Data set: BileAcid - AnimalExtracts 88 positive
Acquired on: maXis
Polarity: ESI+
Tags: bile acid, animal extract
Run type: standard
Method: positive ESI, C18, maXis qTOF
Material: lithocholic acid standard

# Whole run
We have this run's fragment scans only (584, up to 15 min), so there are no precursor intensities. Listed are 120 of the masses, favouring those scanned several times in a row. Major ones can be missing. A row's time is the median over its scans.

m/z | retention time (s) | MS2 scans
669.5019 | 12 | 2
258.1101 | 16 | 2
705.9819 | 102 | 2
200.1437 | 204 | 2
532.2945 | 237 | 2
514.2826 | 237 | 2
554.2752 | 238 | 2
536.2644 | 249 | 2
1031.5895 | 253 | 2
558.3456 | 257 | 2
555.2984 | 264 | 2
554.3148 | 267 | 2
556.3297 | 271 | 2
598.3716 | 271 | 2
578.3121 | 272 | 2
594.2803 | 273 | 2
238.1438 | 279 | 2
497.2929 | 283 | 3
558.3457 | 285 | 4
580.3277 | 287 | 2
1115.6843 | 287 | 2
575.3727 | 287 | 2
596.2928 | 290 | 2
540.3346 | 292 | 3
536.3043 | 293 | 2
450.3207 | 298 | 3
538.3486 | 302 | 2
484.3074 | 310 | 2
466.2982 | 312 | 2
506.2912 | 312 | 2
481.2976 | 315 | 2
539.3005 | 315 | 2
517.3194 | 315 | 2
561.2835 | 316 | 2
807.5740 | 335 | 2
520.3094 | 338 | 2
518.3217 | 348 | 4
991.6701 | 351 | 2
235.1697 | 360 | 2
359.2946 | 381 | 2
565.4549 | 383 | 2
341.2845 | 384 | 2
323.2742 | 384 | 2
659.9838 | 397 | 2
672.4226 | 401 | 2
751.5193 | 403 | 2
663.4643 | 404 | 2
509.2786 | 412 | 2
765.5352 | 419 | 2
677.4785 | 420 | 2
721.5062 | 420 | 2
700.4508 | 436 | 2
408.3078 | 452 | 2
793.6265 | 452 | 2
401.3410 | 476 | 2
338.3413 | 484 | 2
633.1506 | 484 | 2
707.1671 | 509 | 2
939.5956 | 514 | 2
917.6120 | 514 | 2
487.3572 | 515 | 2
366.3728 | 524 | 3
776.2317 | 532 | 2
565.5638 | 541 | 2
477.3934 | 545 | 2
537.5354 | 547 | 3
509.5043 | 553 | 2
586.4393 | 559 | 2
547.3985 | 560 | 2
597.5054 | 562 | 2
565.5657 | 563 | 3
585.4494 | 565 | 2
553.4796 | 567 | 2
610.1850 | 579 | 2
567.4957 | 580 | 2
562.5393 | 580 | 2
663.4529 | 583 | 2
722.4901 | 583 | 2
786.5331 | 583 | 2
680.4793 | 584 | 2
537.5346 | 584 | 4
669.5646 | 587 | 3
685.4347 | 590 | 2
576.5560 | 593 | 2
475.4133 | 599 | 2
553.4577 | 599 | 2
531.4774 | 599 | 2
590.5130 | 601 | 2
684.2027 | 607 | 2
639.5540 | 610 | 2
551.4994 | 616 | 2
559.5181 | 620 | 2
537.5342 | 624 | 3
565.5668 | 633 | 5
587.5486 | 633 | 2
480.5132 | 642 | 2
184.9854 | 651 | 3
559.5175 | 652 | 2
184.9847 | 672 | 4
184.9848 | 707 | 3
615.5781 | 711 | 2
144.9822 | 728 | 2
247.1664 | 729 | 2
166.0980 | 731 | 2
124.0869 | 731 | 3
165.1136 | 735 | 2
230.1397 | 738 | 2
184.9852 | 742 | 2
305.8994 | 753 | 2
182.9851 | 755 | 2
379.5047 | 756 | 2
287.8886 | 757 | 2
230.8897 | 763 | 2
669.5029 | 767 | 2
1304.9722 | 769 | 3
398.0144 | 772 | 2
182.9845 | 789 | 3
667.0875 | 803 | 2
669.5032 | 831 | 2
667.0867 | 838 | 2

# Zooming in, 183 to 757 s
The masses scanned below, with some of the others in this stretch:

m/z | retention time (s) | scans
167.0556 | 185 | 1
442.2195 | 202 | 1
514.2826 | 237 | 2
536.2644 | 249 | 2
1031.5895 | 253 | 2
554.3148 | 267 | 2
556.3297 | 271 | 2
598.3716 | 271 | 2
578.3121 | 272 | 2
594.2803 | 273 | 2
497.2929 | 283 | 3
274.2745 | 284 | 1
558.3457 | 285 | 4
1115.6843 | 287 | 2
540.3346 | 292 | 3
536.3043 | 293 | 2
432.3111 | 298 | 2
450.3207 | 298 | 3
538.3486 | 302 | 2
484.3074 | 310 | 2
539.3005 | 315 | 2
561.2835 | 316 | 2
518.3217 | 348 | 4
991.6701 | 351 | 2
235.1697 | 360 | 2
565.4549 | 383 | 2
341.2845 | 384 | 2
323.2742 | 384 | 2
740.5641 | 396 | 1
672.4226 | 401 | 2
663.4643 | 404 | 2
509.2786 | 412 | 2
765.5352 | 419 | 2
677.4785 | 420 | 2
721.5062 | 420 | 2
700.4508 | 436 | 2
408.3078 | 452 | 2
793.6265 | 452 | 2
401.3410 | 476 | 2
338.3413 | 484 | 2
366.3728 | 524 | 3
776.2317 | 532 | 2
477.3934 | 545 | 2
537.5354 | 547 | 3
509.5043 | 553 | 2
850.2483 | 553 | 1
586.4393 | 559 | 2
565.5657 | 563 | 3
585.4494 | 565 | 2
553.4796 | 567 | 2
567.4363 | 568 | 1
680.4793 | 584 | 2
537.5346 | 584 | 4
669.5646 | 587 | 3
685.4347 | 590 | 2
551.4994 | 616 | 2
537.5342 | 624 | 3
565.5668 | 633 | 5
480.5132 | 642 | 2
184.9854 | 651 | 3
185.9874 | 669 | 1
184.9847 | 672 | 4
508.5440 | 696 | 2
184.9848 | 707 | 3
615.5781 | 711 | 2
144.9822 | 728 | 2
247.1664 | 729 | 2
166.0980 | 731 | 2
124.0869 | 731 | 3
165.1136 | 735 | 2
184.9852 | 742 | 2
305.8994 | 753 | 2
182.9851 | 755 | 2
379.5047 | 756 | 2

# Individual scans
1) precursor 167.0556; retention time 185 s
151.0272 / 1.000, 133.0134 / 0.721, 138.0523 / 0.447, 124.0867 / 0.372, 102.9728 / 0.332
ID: Best ion formula, uncertain: C6H15OS2+. Some main peaks are unassigned, so the spectrum may be mixed.

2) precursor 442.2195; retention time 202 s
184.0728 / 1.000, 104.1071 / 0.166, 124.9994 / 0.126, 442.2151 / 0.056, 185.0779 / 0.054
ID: Best ion formula, uncertain: C18H37NO9P+. (p = 0.69). Class: Glycerophospholipids.
Annotated peaks: 104.1071 C5H14NO+ | 124.9994 C2H6O4P+ | 184.0728 C5H15NO4P+ | 442.2151 C18H37NO9P+ (precursor)
Ranked candidates for C18H36NO9P [M+H]+: CC(=O)OC(COCCCCCCCC(=O)O)COP(=O)([O-])OCC[N+](C)(C)C, p=0.13 | not listed, p=0.87

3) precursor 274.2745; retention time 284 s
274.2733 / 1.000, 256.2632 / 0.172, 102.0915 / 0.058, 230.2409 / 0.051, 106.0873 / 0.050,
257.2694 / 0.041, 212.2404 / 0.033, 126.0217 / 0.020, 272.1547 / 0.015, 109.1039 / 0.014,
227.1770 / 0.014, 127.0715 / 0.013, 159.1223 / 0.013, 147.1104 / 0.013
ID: The ion is C16H36NO2+. This scan alone may not settle the call. (p = 0.92).
Annotated peaks: 102.0915 C5H12NO+ | 256.2632 C16H34NO+ | 274.2733 C16H36NO2+ (precursor)
Ranked candidates: Palmitic acid, CCCCCCCCCCCCCCCC(=O)O as [M+NH4]+, p=0.11 | Lauryldiethanolamine, CCCCCCCCCCCCN(CCO)CCO as [M+H]+, p=0.04 | not listed, p=0.85

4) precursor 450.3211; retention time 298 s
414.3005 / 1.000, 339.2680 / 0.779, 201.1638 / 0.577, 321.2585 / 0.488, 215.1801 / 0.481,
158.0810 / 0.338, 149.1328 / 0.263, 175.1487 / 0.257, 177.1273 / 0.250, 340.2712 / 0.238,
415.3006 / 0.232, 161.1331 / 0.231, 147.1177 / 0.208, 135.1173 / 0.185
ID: Likely Glycoursodeoxycholic acid, CC(CCC(=O)NCC(=O)O)C1CCC2C3C(O)CC4CC(O)CCC4(C)C3CCC12C (C26H43NO5, [M+H]+). (p = 0.84). Class: Steroids and steroid derivatives.
Annotated peaks: 135.1173 C10H15+ | 149.1328 C11H17+ | 158.0810 C7H12NO3+ (*C(C)CCC(=O)NCC(=O)O) | 161.1331 C12H17+ | 175.1487 C13H19+ | 177.1273 C12H17O+ | 201.1638 C15H21+ | 215.1801 C16H23+ | 339.2680 C24H35O+ | 414.3005 C26H40NO3+
Ranked candidates for C26H43NO5 [M+H]+: Glycoursodeoxycholic acid, CC(CCC(=O)NCC(=O)O)C1CCC2C3C(O)CC4CC(O)CCC4(C)C3CCC12C, p=0.84 | glycodeoxycholic acid, CC(CCC(=O)NCC(=O)O)C1CCC2C3CCC4CC(O)CCC4(C)C3CC(O)C12C, p=0.03 | not listed, p=0.13

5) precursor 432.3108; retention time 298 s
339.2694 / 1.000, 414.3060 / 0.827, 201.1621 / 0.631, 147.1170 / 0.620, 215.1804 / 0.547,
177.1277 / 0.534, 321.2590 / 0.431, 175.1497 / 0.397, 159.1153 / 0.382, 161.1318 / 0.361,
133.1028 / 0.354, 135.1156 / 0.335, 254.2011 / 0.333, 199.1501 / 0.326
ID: Elutes with scan 4, and together they fit one molecule, C26H43NO5, as [M+H]+ there and [M+H-H2O]+ here. The ion is then C26H42NO4+.

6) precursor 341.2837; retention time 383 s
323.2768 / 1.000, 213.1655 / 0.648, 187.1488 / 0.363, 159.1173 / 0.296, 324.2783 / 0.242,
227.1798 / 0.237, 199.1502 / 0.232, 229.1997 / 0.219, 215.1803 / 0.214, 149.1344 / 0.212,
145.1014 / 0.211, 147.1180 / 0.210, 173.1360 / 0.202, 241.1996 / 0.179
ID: The ion is C24H37O+. This scan alone may not settle the call.

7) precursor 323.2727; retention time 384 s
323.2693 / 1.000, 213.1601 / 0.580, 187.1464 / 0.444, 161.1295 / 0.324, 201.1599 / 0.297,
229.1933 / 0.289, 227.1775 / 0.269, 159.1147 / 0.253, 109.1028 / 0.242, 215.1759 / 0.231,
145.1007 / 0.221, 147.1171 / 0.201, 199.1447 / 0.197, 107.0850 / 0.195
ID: Low-mass fragments fit 147.1171 C11H15+, 145.1007 C11H13+, 107.0850 C8H11+.

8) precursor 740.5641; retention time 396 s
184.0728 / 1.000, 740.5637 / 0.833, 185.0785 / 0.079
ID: Candidate ion formulas, none certain: C40H79NNaO9+ 0.38.

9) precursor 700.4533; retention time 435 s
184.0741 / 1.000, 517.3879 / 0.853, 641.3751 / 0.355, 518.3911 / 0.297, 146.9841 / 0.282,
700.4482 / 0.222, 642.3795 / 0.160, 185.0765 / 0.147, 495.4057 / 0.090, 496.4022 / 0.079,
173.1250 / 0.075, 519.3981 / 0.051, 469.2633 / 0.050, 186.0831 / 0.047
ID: The ion is C35H68NNaO9P+.

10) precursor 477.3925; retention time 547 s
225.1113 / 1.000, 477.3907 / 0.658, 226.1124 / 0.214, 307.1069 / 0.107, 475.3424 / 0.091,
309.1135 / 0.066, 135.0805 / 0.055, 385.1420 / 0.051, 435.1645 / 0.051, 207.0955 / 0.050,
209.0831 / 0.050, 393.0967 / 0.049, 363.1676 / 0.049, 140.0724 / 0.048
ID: Best ion formula, uncertain: C30H53O4+. This scan alone may not settle the call. (p = 0.66).
Annotated peaks: 135.0805 C9H11O+ | 225.1113 C12H17O4+ | 477.3907 C30H53O4+ (precursor)

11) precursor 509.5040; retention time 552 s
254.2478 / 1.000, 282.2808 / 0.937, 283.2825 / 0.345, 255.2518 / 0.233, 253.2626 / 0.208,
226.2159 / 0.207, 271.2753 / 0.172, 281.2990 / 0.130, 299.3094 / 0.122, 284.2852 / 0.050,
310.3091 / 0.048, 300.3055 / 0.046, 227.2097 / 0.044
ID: The ion is C32H65N2O2+. This scan alone may not settle the call.

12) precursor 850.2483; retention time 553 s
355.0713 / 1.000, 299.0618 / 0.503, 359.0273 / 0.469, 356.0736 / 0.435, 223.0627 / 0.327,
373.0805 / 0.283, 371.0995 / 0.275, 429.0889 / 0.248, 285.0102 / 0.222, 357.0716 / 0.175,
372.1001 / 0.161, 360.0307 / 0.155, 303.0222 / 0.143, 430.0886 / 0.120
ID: Reads as siloxane background ion. (p = 0.95)

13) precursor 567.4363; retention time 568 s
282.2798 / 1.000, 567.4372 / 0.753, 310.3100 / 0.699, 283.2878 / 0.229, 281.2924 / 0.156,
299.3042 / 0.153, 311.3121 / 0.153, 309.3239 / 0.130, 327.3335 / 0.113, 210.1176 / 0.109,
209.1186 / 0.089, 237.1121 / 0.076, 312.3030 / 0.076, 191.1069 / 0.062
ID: Candidate ion formulas, none certain: C32H59N2O6+ 0.32.

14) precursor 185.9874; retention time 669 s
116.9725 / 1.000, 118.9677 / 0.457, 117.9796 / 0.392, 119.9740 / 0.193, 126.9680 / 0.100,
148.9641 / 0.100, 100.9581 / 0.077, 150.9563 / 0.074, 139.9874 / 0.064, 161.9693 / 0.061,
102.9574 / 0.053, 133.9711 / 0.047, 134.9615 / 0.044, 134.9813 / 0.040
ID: Reads as inorganic or metal-containing ion. (p = 0.80)

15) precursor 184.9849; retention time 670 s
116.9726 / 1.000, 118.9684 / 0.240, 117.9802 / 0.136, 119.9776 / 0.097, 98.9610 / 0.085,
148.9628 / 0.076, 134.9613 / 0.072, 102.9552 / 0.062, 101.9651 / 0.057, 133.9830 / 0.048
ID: Reads as inorganic or metal-containing ion. (p = 0.80)

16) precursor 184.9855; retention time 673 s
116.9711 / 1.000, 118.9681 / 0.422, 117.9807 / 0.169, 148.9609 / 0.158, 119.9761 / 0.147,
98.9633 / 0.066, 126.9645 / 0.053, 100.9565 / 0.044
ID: Reads as inorganic or metal-containing ion. (p = 0.80)

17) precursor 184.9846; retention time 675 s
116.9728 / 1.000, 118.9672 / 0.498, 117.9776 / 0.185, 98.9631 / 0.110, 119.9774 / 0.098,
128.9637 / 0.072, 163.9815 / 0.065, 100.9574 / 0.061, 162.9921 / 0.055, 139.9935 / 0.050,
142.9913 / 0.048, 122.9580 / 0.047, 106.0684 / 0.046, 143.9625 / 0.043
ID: Reads as inorganic or metal-containing ion. (p = 0.80)

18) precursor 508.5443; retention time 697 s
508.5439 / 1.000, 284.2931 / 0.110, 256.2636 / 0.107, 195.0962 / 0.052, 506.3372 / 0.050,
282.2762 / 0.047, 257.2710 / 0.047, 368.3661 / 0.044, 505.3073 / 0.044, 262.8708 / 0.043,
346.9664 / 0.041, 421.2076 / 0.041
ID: Best ion formula, uncertain: C34H70NO+.

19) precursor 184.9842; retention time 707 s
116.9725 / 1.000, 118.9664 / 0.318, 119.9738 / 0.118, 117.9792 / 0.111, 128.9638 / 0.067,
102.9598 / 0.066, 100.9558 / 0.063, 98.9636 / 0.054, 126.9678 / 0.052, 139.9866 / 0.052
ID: Reads as inorganic or metal-containing ion. (p = 0.80)

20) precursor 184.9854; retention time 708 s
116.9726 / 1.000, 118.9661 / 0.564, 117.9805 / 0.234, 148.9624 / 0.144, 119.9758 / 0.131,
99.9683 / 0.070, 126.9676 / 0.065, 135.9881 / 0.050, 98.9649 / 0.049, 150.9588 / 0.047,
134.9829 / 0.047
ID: Reads as inorganic or metal-containing ion. (p = 0.80)

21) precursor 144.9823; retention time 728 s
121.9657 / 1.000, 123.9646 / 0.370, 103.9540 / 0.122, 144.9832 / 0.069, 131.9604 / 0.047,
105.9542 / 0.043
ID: Reads as inorganic or metal-containing ion. (p = 0.80)

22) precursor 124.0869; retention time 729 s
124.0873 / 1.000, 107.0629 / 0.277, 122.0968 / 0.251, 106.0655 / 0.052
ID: Ion C6H10N3+, likely [M+H]+ of C6H9N3; structure open.

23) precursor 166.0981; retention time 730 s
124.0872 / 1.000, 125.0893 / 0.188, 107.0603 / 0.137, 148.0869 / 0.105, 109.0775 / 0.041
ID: Best ion formula, uncertain: C8H12N3O+. (p = 0.52).
Annotated peaks: 107.0603 C6H7N2+ | 124.0872 C6H10N3+ | 148.0869 C8H10N3+
Ranked candidates for C8H11N3O [M+H]+: N-(4,6-dimethylpyrimidin-2-yl)acetamide, CC(=O)Nc1nc(C)cc(C)n1, p=0.19 | not listed, p=0.81

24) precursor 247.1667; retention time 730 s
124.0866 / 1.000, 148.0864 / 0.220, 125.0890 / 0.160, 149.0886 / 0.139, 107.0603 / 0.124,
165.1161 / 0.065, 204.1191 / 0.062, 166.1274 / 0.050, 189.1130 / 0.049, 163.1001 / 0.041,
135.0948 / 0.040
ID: Elutes with scan 22, and together they fit one molecule, C6H9N3, as [M+H]+ there and [2M+H]+ here. The ion is then C12H19N6+.
Annotated peaks: 107.0603 C6H7N2+ | 124.0866 C6H10N3+ | 148.0864 C8H10N3+ | 189.1130 C10H13N4+

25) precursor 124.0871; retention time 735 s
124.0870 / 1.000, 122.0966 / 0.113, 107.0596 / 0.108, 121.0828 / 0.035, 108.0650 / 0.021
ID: The ion is C6H10N3+. Possibly formed in the source.

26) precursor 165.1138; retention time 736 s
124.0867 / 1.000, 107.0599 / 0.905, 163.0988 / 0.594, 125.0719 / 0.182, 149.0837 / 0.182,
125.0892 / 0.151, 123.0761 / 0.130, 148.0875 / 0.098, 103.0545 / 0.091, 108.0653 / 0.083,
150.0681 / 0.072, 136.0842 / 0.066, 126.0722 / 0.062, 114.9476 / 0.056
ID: The ion is C8H13N4+. This scan alone may not settle the call. (p = 0.94).
Annotated peaks: 107.0599 C6H7N2+ | 124.0867 C6H10N3+ | 148.0875 C8H10N3+

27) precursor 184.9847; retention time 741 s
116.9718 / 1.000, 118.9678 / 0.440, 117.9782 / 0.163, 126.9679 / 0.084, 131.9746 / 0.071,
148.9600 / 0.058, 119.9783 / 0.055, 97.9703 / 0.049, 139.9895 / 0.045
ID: Reads as inorganic or metal-containing ion. (p = 0.80)

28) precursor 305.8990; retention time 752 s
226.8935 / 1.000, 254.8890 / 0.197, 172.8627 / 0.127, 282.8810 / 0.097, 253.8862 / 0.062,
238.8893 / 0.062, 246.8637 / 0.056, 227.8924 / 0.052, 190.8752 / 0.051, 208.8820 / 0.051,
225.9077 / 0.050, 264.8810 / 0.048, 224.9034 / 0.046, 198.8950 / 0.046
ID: Reads as inorganic or metal-containing ion. (p = 0.65)

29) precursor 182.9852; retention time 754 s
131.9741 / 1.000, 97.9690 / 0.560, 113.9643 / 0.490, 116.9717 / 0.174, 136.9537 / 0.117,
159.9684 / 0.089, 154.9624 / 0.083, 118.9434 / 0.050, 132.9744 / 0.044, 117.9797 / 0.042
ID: Reads as inorganic or metal-containing ion. (p = 0.80)

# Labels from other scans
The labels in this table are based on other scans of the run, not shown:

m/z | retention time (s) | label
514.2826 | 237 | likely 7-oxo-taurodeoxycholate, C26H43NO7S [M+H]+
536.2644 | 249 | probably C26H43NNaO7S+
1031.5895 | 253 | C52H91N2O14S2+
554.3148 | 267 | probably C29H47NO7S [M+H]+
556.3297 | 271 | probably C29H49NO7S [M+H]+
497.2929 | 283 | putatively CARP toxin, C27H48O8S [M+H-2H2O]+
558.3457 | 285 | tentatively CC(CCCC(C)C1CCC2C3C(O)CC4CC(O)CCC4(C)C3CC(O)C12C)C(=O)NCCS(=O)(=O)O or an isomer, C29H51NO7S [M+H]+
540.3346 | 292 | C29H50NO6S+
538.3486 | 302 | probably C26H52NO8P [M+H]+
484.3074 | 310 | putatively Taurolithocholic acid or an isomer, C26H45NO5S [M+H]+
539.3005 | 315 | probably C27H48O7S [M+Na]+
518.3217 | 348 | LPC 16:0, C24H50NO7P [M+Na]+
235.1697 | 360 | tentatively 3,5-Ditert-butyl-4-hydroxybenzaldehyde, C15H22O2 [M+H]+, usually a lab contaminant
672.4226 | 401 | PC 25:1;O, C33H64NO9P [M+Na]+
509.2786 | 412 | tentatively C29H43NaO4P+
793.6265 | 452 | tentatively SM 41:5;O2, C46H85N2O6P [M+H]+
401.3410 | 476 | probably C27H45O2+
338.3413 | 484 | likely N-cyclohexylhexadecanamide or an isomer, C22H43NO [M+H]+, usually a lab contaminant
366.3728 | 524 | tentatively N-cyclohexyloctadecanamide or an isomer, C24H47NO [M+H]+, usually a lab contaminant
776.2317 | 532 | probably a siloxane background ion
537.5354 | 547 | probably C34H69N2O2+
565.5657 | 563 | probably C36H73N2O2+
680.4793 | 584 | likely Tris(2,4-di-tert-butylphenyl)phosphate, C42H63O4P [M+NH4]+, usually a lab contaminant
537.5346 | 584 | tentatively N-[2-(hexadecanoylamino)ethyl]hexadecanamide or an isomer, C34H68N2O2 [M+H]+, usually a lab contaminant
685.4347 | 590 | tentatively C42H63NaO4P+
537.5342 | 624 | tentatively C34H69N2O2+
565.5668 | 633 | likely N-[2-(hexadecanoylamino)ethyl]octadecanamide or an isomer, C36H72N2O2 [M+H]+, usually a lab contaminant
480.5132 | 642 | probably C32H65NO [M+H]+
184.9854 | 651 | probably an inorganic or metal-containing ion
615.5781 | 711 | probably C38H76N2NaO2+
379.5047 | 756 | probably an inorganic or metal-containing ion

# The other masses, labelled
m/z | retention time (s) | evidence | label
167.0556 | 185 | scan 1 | tentatively C6H15OS2+ (the spectrum may be mixed)
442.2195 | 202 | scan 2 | tentatively C18H37NO9P+
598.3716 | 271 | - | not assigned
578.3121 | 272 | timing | probably [M+Na]+ of the molecule that gives 556.3297 (C29H49NO7S)
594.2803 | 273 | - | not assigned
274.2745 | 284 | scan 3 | probably C16H36NO2+
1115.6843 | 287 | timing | probably [2M+H]+ of the molecule that gives 558.3457 (C29H51NO7S)
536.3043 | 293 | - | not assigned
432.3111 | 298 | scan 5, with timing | probably [M+H-H2O]+ of the molecule that gives 450.3207 (likely Glycoursodeoxycholic acid)
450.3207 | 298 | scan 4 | likely Glycoursodeoxycholic acid, C26H43NO5 [M+H]+
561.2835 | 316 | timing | probably [M+2Na-H]+ of the molecule that gives 539.3005 (C27H48O7S)
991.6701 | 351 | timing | probably [2M+H]+ of the molecule that gives 518.3217 (LPC 16:0)
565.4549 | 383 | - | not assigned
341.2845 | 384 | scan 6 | probably C24H37O+
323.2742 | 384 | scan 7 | not assigned
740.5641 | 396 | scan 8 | not assigned
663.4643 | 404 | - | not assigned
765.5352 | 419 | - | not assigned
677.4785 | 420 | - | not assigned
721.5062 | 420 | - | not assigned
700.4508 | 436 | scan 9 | probably C35H68NNaO9P+
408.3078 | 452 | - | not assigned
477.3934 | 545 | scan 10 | tentatively C30H53O4+
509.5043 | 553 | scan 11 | probably C32H65N2O2+
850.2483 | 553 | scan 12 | probably a siloxane background ion
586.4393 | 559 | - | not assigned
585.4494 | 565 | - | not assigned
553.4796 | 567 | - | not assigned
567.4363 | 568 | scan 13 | not assigned
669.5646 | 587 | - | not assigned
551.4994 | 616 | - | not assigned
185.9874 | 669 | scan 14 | probably an inorganic or metal-containing ion
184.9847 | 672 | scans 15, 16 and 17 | probably an inorganic or metal-containing ion
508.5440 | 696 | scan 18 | tentatively C34H70NO+
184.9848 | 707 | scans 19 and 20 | probably an inorganic or metal-containing ion
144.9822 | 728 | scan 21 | probably an inorganic or metal-containing ion
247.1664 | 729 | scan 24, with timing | probably [2M+H]+ of the molecule that gives 124.0869 (C6H9N3)
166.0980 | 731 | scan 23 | tentatively C8H12N3O+
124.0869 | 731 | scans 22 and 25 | probably C6H9N3 [M+H]+
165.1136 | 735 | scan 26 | probably C8H13N4+
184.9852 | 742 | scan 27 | probably an inorganic or metal-containing ion
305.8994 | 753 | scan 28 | probably an inorganic or metal-containing ion
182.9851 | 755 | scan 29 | probably an inorganic or metal-containing ion

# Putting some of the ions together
- At 271 s, 2 masses probably come from one molecule, C29H49NO7S: 556.3297 [M+H]+ and 578.3121 [M+Na]+.
- At 285 s, 2 masses probably come from one molecule, tentatively CC(CCCC(C)C1CCC2C3C(O)CC4CC(O)CCC4(C)C3CC(O)C12C)C(=O)NCCS(=O)(=O)O or an isomer (C29H51NO7S): 558.3457 [M+H]+ and 1115.6843 [2M+H]+.
- At 298 s, 2 masses probably come from one molecule, likely Glycoursodeoxycholic acid (C26H43NO5): 450.3207 [M+H]+ and 432.3111 [M+H-H2O]+.
- At 315 s, 2 masses probably come from one molecule, C27H48O7S: 539.3005 [M+Na]+ and 561.2835 [M+2Na-H]+.
- At 348 s, 2 masses probably come from one molecule, LPC 16:0 (C24H50NO7P): 518.3217 [M+Na]+ and 991.6701 [2M+H]+.
- At 731 s, 2 masses probably come from one molecule, C6H9N3: 124.0869 [M+H]+ and 247.1664 [2M+H]+.